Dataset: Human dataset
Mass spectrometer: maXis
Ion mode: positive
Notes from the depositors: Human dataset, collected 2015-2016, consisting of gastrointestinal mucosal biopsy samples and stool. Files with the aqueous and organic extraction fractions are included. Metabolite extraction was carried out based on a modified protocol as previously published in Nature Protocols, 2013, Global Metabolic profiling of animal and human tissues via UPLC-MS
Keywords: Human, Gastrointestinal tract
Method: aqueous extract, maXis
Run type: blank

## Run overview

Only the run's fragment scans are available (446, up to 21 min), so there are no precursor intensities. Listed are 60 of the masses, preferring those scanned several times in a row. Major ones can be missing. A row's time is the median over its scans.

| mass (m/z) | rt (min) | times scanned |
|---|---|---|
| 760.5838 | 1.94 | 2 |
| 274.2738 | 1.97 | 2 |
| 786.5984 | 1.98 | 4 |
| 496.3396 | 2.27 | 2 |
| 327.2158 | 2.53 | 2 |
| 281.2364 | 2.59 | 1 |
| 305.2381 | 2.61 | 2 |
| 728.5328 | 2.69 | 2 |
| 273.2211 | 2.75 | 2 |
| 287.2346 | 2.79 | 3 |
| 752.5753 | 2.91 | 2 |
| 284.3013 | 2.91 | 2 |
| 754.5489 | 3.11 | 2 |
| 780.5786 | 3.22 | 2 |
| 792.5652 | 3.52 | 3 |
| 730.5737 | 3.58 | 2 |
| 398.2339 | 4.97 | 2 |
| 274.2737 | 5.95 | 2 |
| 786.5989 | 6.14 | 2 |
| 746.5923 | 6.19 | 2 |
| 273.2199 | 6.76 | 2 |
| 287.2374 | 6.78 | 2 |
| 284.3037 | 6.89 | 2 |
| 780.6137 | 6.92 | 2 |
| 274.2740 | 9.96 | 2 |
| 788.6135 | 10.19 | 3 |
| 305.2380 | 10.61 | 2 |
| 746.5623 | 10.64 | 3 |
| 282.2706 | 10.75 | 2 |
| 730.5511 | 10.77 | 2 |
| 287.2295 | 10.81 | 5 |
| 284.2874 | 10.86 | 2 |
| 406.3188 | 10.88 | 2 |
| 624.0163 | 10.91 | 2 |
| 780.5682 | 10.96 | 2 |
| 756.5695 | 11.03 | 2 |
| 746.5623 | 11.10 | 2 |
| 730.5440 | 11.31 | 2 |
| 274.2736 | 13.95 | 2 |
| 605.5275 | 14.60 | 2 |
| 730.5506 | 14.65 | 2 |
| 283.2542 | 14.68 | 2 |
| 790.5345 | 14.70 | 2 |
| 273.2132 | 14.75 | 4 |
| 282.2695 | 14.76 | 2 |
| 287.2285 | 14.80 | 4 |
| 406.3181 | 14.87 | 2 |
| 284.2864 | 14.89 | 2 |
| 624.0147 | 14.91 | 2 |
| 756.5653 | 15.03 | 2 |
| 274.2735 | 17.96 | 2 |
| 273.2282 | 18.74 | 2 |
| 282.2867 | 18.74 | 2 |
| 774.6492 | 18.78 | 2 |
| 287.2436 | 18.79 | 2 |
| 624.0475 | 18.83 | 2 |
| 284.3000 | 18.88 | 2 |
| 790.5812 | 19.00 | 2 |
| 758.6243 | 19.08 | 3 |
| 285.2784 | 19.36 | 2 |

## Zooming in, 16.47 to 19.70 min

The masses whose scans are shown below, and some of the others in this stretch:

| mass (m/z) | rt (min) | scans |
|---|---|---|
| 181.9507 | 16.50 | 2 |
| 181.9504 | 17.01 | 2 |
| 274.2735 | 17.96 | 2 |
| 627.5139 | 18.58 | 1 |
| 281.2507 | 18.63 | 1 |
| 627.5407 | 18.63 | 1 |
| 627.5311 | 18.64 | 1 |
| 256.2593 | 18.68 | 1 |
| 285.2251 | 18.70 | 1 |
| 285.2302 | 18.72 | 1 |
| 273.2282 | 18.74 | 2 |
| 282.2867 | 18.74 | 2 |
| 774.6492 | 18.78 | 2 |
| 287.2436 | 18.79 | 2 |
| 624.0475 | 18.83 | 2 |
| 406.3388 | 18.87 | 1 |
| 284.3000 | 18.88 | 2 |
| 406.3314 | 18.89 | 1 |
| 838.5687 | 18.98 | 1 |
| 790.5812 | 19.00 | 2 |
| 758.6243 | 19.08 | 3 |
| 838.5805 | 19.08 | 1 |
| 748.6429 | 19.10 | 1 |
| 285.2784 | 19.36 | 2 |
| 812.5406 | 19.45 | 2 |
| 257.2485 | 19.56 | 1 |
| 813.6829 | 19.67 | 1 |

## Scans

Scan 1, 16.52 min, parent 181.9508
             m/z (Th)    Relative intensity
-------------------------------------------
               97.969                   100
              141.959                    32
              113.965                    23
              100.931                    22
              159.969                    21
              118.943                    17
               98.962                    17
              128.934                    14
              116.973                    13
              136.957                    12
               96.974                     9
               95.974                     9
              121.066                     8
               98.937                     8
Likely inorganic or metal-containing ion. A better scan would help confirm this. Confidence 0.78.

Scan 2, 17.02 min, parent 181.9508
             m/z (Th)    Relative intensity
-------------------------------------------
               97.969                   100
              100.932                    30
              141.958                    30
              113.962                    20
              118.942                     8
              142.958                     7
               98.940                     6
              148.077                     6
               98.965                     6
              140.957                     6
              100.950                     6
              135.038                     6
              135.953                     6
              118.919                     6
Likely inorganic or metal-containing ion. Confidence 0.80.

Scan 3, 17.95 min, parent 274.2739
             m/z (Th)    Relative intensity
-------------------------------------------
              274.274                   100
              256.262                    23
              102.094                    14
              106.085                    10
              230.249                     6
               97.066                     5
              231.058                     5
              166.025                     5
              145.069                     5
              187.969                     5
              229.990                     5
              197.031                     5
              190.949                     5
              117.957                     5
Ion formula C16H36NO2+; adduct and structure open.

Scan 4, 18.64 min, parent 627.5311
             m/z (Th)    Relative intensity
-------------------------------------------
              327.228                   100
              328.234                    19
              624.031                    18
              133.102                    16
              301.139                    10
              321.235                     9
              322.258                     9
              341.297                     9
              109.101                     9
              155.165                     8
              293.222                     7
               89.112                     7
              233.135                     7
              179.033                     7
Low-mass fragments fit 109.101 C8H13+.

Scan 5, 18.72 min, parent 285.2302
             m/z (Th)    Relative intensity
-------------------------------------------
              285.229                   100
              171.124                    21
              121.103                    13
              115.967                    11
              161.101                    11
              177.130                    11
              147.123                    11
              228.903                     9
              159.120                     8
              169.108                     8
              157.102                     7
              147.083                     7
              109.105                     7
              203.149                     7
Unknown.

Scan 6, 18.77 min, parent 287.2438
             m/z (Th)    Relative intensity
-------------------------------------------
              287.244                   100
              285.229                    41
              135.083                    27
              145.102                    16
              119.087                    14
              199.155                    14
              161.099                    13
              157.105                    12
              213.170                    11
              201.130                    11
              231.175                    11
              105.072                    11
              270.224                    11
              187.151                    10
Not annotated.

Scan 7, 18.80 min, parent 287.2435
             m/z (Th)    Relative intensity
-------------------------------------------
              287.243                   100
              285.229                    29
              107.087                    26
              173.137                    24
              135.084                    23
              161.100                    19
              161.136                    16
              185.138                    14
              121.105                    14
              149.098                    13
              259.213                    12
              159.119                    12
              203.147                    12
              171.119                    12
Ion formula probably C14H31N4O2+. The call may need more than this one scan. Some main peaks are unassigned, so the spectrum may be mixed.

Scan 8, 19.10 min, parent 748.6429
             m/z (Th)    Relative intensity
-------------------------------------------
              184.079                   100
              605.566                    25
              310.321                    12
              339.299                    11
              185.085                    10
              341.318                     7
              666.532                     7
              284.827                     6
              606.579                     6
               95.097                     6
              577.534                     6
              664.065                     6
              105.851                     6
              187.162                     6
Ion formula probably C46H86NO6+. Some main peaks are unassigned, so the spectrum may be mixed.

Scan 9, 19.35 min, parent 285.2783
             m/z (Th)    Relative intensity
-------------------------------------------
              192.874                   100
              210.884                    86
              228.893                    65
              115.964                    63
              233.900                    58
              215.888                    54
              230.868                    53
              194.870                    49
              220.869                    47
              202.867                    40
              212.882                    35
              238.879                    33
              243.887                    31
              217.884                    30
Likely inorganic or metal-containing ion. Confidence 0.80.

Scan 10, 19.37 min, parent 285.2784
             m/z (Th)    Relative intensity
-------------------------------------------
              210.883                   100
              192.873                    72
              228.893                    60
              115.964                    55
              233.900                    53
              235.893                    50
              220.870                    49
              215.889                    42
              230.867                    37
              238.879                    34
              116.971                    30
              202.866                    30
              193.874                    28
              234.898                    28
Likely inorganic or metal-containing ion. Confidence 0.80.

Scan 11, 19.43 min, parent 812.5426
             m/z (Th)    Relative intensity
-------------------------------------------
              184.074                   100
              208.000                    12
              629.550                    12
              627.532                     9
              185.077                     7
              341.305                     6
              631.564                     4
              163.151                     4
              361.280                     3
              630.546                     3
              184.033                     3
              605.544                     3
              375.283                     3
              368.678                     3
Likely formula C44H78NO10P ([M+H]+, ion C44H79NO10P+). Confidence 0.97. Likely class: Glycerophospholipids.
Fragment ions: 208.000 C5H7NO6P+; 341.305 C21H41O3+; 627.532 C41H71O4+ loss of C3H8NO6P; 629.550 C41H73O4+ loss of C3H6NO6P; 631.564 C41H75O4+ loss of C3H4NO6P

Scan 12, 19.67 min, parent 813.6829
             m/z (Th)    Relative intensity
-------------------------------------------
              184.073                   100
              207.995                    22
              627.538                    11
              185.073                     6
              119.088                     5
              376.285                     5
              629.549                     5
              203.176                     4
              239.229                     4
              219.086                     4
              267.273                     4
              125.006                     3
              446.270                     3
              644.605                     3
sphingomyelin; SM 42:2;O2; C47H93N2O6P; [M+H]+.
Fragment ions: 184.073 C5H15NO4P+; 203.176 C10H23N2O2+; 376.285 C23H38NO3+

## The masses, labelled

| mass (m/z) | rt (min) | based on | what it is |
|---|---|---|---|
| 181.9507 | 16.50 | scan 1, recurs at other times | probably an inorganic or metal-containing ion (perhaps background, or a peak's tail) |
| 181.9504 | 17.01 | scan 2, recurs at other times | probably an inorganic or metal-containing ion (perhaps background, or a peak's tail) |
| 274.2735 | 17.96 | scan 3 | probably C16H36NO2+ |
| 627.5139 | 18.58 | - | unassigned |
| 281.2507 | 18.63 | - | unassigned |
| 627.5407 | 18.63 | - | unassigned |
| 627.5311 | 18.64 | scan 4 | unassigned |
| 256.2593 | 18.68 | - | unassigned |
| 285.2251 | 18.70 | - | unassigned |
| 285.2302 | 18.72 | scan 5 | unassigned |
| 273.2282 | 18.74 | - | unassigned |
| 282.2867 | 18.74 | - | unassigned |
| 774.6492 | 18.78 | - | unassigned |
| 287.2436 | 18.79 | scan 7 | tentatively C14H31N4O2+ (the spectrum may be mixed) |
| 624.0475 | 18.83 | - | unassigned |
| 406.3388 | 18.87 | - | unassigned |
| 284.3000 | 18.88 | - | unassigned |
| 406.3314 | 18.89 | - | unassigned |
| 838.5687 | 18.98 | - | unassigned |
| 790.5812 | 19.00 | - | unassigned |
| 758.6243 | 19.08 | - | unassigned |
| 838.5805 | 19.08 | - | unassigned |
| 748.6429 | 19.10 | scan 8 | tentatively C46H86NO6+ (the spectrum may be mixed) |
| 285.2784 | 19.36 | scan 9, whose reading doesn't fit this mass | unassigned |
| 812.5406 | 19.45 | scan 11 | probably C44H78NO10P [M+H]+ |
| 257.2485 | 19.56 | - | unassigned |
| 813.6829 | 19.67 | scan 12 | SM 42:2;O2, C47H93N2O6P [M+H]+ |